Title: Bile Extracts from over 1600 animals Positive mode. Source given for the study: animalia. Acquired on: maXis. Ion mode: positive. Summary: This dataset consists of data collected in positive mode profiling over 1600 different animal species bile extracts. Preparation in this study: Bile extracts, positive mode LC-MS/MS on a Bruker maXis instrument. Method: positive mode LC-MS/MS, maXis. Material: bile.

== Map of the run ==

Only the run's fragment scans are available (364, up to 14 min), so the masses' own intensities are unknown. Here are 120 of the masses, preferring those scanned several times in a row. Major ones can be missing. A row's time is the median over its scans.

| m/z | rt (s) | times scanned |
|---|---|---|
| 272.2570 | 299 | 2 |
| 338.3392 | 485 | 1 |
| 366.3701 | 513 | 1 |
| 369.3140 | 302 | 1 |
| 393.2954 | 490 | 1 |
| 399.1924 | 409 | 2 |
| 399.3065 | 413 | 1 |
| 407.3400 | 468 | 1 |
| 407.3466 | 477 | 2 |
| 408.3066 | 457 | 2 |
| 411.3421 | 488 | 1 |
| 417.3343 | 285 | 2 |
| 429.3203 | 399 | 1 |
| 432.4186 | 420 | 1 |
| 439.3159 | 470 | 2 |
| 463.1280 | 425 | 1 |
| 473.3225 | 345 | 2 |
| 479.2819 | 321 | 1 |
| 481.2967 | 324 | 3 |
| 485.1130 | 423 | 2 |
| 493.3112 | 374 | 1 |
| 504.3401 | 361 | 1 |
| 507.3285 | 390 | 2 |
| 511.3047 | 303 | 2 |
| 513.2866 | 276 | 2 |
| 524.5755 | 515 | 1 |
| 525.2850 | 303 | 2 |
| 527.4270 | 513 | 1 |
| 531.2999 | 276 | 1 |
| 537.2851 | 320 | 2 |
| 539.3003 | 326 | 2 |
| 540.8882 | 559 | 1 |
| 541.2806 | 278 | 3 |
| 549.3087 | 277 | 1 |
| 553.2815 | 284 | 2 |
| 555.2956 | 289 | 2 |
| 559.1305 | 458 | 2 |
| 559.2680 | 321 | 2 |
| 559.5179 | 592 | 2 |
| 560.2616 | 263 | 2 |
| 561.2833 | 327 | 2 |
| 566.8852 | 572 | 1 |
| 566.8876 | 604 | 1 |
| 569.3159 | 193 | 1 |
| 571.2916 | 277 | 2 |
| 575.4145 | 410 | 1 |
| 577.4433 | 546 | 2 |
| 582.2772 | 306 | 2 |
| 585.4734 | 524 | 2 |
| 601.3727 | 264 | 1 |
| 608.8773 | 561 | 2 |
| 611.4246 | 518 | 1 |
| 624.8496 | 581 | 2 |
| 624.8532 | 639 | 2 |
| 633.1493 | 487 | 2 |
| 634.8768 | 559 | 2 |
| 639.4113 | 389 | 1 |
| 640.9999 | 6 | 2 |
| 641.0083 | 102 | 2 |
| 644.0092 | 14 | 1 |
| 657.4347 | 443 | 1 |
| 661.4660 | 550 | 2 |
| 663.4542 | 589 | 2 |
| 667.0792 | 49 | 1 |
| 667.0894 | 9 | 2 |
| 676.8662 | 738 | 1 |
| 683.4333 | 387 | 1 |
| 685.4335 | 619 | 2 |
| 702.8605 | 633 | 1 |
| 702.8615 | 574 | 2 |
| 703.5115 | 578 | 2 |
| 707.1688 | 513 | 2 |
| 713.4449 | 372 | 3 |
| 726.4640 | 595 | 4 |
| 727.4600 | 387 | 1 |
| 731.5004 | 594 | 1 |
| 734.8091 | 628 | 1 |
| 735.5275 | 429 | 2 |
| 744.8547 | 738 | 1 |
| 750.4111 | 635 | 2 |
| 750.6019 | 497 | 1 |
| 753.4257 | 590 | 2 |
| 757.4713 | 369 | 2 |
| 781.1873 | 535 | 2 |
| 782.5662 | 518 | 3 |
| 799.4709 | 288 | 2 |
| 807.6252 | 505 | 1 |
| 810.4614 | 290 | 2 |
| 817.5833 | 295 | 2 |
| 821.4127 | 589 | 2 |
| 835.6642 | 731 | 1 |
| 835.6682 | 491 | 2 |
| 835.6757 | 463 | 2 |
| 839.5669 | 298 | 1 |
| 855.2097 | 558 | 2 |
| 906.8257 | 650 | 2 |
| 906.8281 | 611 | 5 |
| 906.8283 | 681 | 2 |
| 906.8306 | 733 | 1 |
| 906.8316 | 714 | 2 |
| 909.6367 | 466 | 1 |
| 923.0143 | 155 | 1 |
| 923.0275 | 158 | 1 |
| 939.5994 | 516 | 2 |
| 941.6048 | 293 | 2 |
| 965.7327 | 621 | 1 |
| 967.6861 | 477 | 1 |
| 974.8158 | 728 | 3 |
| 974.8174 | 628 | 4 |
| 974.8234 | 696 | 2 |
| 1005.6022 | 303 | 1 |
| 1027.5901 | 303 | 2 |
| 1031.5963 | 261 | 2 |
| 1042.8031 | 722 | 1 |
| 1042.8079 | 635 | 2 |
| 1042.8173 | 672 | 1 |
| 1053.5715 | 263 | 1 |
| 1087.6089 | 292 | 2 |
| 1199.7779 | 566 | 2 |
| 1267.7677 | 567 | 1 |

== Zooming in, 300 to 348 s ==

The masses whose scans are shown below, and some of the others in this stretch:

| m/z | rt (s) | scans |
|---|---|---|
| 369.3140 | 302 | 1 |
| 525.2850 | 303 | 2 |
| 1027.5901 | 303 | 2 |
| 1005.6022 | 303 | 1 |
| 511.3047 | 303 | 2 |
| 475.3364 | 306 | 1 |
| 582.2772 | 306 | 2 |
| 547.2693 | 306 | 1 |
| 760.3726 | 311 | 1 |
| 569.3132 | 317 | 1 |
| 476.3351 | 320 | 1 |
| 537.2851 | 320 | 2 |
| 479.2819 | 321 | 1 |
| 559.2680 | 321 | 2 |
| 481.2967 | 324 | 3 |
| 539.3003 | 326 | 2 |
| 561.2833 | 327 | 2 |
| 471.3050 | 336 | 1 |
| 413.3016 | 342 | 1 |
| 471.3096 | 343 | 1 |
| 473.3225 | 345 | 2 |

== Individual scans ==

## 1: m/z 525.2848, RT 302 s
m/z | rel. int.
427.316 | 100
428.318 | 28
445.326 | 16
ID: Likely formula C26H46O7S ([M+Na]+, ion C26H46NaO7S+). Likely class: Steroids and steroid derivatives.
Peaks: 445.326 C26H46NaO4+ loss of SO3 | 427.316 C26H44NaO3+ loss of H2O4S

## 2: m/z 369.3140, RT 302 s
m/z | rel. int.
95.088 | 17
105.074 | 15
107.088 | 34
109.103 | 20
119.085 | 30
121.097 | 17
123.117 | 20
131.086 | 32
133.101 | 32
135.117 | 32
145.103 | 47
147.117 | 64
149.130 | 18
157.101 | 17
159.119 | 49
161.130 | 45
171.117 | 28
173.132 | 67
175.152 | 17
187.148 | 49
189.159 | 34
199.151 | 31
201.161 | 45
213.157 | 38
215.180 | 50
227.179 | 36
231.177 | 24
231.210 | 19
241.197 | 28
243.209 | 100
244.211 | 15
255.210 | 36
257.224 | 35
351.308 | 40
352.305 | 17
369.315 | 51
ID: The ion is C26H41O+. Likely class: Steroids and steroid derivatives.
Peaks: 369.315 precursor | 257.224 C19H29+ | 255.210 C19H27+ | 243.209 C18H27+ | 231.210 C17H27+ | 227.179 C17H23+ | 215.180 C16H23+ | 187.148 C14H19+ | 173.132 C13H17+ | 171.117 C13H15+ | 157.101 C12H13+ | 147.117 C11H15+ | 135.117 C10H15+ | 133.101 C10H13+ | 131.086 C10H11+ | 123.117 C9H15+ | 119.085 C9H11+

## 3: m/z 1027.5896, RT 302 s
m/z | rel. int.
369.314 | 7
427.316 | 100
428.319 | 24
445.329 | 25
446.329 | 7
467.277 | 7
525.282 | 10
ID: Tentative composition C52H92NaO14S2+.

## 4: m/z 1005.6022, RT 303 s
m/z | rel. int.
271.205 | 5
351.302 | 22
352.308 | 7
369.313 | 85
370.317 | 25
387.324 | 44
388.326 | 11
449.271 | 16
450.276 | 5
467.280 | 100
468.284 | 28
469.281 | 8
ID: Likely formula C26H46O7S ([2M+H]+, ion C52H93O14S2+). Another ion of the same compound would help confirm this.
Peaks: 387.324 C26H43O2+ | 369.313 C26H41O+ | 351.302 C26H39+ | 271.205 C19H27O+

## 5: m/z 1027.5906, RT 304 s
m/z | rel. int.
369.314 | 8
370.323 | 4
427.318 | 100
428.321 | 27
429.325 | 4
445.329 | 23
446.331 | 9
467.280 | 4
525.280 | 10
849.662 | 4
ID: Elutes with scan 4, and the two masses fit one molecule, C26H46O7S, as [2M+H]+ there and [2M+Na]+ here. That would make the ion C52H92NaO14S2+.

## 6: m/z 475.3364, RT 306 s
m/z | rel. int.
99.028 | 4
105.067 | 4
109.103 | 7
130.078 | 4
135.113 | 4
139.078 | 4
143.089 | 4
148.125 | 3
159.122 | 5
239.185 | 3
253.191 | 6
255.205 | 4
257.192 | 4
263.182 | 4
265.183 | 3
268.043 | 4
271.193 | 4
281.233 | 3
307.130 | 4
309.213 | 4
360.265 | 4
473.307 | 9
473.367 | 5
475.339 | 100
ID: The ion is C27H48NaO5+. Another ion of the same compound would help confirm this.

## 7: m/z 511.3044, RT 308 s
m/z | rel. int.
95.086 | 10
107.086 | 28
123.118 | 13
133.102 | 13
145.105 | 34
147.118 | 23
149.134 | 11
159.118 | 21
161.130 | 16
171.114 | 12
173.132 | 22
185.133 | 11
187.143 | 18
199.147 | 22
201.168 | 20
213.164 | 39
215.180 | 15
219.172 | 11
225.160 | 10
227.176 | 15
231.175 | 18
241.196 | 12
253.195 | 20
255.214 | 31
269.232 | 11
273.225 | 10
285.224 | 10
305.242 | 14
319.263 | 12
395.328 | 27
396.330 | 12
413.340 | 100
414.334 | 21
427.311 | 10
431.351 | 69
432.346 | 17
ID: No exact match. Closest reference: CARP toxin, CC(CCCC(CO)COS(=O)(=O)O)C1CCC2C3C(O)CC4CC(O)CCC4(C)C3CC(O)C12C ([M+H-2H2O]+ 497.2931), shifted by +14.0157 (+CH2). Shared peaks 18, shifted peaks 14. Ion formula C28H47O6S+. Suggests one more CH2 (methylated form or homolog). Treat the relationship as a lead only.
Peaks: 431.351 C28H47O3+ loss of SO3 | 413.340 C28H45O2+ loss of H2O4S | 273.225 C16H33OS+ | 255.214 C16H31S+ | 253.195 C19H25+ | 215.180 C16H23+ | 213.164 C16H21+ | 201.168 C12H25S+ | 199.147 C15H19+ | 185.133 C14H17+ | 173.132 C13H17+ | 159.118 C12H15+ | 147.118 C11H15+ | 145.105 C8H17S+ | 133.102 C10H13+ | 123.118 C9H15+ | 107.086 C8H11+ | 95.086 C7H11+

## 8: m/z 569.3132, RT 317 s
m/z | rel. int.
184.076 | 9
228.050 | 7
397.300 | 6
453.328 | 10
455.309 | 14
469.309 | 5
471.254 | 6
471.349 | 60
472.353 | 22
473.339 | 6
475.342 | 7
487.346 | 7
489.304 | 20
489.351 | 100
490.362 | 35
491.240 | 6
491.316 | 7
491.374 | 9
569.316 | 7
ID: Tentative composition C28H50NaO8S+. A better scan would help confirm this.
Peaks: 569.316 precursor | 491.316 C27H48NaO4S+ loss of CH2O4 | 489.351 C28H50NaO5+ loss of SO3 | 489.304 C27H46NaO4S+ loss of CH4O4 | 475.342 C27H48NaO5+ loss of CH2O3S | 469.309 C24H46NaO7+

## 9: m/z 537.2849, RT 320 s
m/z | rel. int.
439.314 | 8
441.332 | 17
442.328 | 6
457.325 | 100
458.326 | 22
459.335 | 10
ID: Level 3: related to the [M+Na]+ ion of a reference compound, CC(CCCC(C)(O)COS(=O)(=O)O)C1CCC2C3C(O)CC4CC(O)CCC4(C)C3CC(O)C12C, with -H2O (-18.0106 Da). (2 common, 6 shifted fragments) That gives C27H46NaO7S+. Treat the relationship as a lead only.
Peaks: 457.325 C27H46NaO4+ loss of SO3 | 441.332 C27H46NaO3+ loss of O4S | 439.314 C27H44NaO3+ loss of H2O4S

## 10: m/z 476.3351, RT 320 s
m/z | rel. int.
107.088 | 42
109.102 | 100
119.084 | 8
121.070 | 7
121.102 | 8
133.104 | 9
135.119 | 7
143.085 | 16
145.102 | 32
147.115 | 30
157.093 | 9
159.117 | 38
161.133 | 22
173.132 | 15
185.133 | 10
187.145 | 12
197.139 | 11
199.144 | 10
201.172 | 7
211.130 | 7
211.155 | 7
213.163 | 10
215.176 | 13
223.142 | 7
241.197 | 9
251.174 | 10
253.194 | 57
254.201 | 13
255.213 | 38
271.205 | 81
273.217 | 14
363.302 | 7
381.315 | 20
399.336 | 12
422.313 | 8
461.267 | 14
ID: Tentative composition C28H46NO5+.
Peaks: 381.315 C27H41O+ loss of CH5NO4 | 363.302 C27H39+ | 271.205 C19H27O+ | 255.213 C19H27+ | 253.194 C19H25+ | 241.197 C18H25+ | 213.163 C16H21+ | 185.133 C14H17+ | 173.132 C13H17+ | 161.133 C12H17+ | 159.117 C12H15+ | 145.102 C11H13+ | 143.085 C11H11+ | 121.102 C9H13+ | 119.084 C9H11+ | 109.102 C8H13+

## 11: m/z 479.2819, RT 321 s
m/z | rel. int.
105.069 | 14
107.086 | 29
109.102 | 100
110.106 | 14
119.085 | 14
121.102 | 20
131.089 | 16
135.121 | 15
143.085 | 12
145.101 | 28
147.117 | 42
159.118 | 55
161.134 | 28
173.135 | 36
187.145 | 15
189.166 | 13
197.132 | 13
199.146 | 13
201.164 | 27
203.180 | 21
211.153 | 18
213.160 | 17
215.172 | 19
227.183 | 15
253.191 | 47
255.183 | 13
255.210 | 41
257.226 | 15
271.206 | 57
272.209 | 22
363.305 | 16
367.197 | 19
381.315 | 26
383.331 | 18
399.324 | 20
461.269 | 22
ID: Tentative composition C27H43O5S+. A better scan would help confirm this.
Peaks: 461.269 C27H41O4S+ loss of H2O | 399.324 C27H43O2+ loss of SO3 | 383.331 C27H43O+ loss of O4S | 381.315 C27H41O+ loss of H2O4S | 367.197 C20H31O4S+ | 363.305 C24H43S+ | 257.226 C19H29+ | 255.210 C19H27+ | 227.183 C14H27S+ | 203.180 C15H23+ | 201.164 C15H21+ | 199.146 C15H19+ | 197.132 C15H17+ | 189.166 C11H25S+ | 173.135 C10H21S+ | 159.118 C9H19S+ | 147.117 C11H15+ | 145.101 C11H13+ | 143.085 C11H11+ | 131.089 C7H15S+ | 121.102 C9H13+ | 119.085 C9H11+ | 109.102 C8H13+ | 107.086 C8H11+ | 105.069 C8H9+

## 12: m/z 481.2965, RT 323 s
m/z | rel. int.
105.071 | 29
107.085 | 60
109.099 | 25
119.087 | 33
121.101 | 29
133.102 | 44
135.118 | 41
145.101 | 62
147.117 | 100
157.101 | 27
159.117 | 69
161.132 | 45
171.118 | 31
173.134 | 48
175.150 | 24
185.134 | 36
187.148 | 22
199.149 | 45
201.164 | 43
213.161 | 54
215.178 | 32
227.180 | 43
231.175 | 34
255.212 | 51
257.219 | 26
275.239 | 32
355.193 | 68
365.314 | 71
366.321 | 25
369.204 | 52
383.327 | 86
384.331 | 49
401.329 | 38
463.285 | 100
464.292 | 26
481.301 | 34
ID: Likely formula C27H48O7S ([M+H-2H2O]+, ion C27H45O5S+).
Peaks: 481.301 precursor | 463.285 C27H43O4S+ loss of H2O | 383.327 C27H43O+ loss of H2O4S | 355.193 C19H31O4S+ | 231.175 C16H23O+ | 215.178 C16H23+ | 213.161 C16H21+ | 201.164 C15H21+ | 199.149 C15H19+ | 187.148 C14H19+ | 185.134 C14H17+ | 175.150 C10H23S+ | 173.134 C10H21S+ | 171.118 C13H15+ | 161.132 C12H17+ | 159.117 C12H15+ | 157.101 C12H13+ | 147.117 C11H15+ | 145.101 C11H13+ | 135.118 C10H15+ | 133.102 C10H13+ | 121.101 C9H13+ | 119.087 C9H11+ | 107.085 C8H11+
Structure candidates for C27H48O7S [M+H-2H2O]+, most likely first: CC(CCCC(C)C1CCC2C3C(O)CC4CC(O)CCC4(C)C3CC(O)C12C)COS(=O)(=O)O (in silico) (0.10) | not listed (0.90)

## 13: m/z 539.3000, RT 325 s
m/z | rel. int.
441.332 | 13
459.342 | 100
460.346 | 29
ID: Likely formula C27H48O7S ([M+Na]+, ion C27H48NaO7S+). Likely class: Steroids and steroid derivatives.
Peaks: 459.342 C27H48NaO4+ loss of SO3 | 441.332 C27H46NaO3+ loss of H2O4S

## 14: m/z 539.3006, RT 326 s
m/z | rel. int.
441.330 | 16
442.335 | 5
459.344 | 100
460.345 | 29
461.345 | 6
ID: Likely formula C27H48O7S ([M+Na]+, ion C27H48NaO7S+). Likely class: Steroids and steroid derivatives.
Peaks: 459.344 C27H48NaO4+ loss of SO3 | 441.330 C27H46NaO3+ loss of H2O4S

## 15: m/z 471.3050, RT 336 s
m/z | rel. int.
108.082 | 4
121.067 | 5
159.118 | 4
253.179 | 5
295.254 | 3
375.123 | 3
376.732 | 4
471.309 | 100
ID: The ion is C27H44NaO5+. A better scan would help confirm this.

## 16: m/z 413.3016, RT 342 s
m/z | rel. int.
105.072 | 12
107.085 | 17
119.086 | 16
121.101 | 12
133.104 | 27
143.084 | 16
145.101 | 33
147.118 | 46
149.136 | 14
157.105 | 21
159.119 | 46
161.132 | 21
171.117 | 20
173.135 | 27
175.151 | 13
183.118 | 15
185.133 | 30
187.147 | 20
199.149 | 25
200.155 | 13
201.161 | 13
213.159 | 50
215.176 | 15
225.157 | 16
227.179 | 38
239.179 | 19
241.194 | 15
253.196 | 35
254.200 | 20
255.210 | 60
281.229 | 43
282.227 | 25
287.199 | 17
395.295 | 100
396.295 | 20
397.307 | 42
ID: Likely formula C27H44O5 ([M+H-2H2O]+, ion C27H41O3+).
Peaks: 395.295 C27H39O2+ loss of H2O | 287.199 C19H27O2+ | 255.210 C19H27+ | 253.196 C19H25+ | 241.194 C18H25+ | 239.179 C18H23+ | 227.179 C17H23+ | 199.149 C15H19+ | 187.147 C14H19+ | 185.133 C14H17+ | 171.117 C13H15+ | 161.132 C12H17+ | 147.118 C11H15+ | 145.101 C11H13+ | 143.084 C11H11+ | 121.101 C9H13+ | 119.086 C9H11+ | 107.085 C8H11+
Structure candidates for C27H44O5 [M+H-2H2O]+, most likely first: CC(=CCCC(C)C1CCC2C3C(O)CC4CC(O)CCC4(C)C3CC(O)C12C)C(=O)O (0.38) | C=CCC(CC(C)C1CCC2C3C(O)CC4CC(O)CCC4(C)C3CC(O)C12C)C(=O)O (0.04) | not listed (0.58)

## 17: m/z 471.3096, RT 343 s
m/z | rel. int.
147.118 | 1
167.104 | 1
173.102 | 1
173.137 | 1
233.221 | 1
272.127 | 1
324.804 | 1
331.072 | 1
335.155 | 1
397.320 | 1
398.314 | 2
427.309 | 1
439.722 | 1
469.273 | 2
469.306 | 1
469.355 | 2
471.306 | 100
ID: Tentative composition C27H44NaO5+. A better scan would help confirm this.

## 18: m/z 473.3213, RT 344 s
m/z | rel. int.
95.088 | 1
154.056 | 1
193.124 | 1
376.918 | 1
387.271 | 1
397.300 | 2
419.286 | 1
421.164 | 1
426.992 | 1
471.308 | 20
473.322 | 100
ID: Tentative composition C27H46NaO5+. A better scan would help confirm this.

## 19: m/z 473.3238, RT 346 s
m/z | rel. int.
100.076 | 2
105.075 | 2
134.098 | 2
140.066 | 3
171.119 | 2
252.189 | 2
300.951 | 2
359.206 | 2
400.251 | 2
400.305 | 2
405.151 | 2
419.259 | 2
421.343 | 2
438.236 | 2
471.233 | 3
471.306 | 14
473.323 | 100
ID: The ion is C27H46NaO5+. A better scan would help confirm this.

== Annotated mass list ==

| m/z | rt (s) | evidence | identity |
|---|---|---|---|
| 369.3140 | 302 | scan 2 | C26H41O+ |
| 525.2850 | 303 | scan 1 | probably C26H46O7S [M+Na]+ |
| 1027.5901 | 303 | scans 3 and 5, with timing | probably [2M+Na]+ of the molecule that gives 1005.6022 (C26H46O7S) |
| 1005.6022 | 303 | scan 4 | probably C26H46O7S [2M+H]+ |
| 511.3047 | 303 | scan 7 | C28H47O6S+ |
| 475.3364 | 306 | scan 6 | probably C27H48NaO5+ |
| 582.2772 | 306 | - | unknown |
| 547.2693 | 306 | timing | probably [M+2Na-H]+ of the molecule that gives 525.2850 (C26H46O7S) |
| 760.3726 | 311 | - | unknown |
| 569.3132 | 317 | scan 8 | tentatively C28H50NaO8S+ |
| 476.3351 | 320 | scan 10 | tentatively C28H46NO5+ |
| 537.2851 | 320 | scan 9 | C27H46NaO7S+ |
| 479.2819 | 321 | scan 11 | tentatively C27H43O5S+ |
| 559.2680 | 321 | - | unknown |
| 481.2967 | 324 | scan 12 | probably C27H48O7S [M+H-2H2O]+ |
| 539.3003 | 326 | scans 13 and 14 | probably C27H48O7S [M+Na]+ |
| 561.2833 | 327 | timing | probably [M+2Na-H]+ of the molecule that gives 539.3003 (C27H48O7S) |
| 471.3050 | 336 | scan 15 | probably C27H44NaO5+ |
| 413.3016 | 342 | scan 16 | probably C27H44O5 [M+H-2H2O]+ |
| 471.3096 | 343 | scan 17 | tentatively C27H44NaO5+ |
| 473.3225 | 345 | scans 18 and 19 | tentatively C27H46NaO5+ |

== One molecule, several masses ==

- At 303 s, 2 masses probably come from one molecule, C26H46O7S: 525.2850 [M+Na]+ and 547.2693 [M+2Na-H]+.
- At 303 s, 2 masses probably come from one molecule, C26H46O7S: 1005.6022 [2M+H]+ and 1027.5901 [2M+Na]+.
- At 326 s, 2 masses probably come from one molecule, C27H48O7S: 539.3003 [M+Na]+ and 561.2833 [M+2Na-H]+.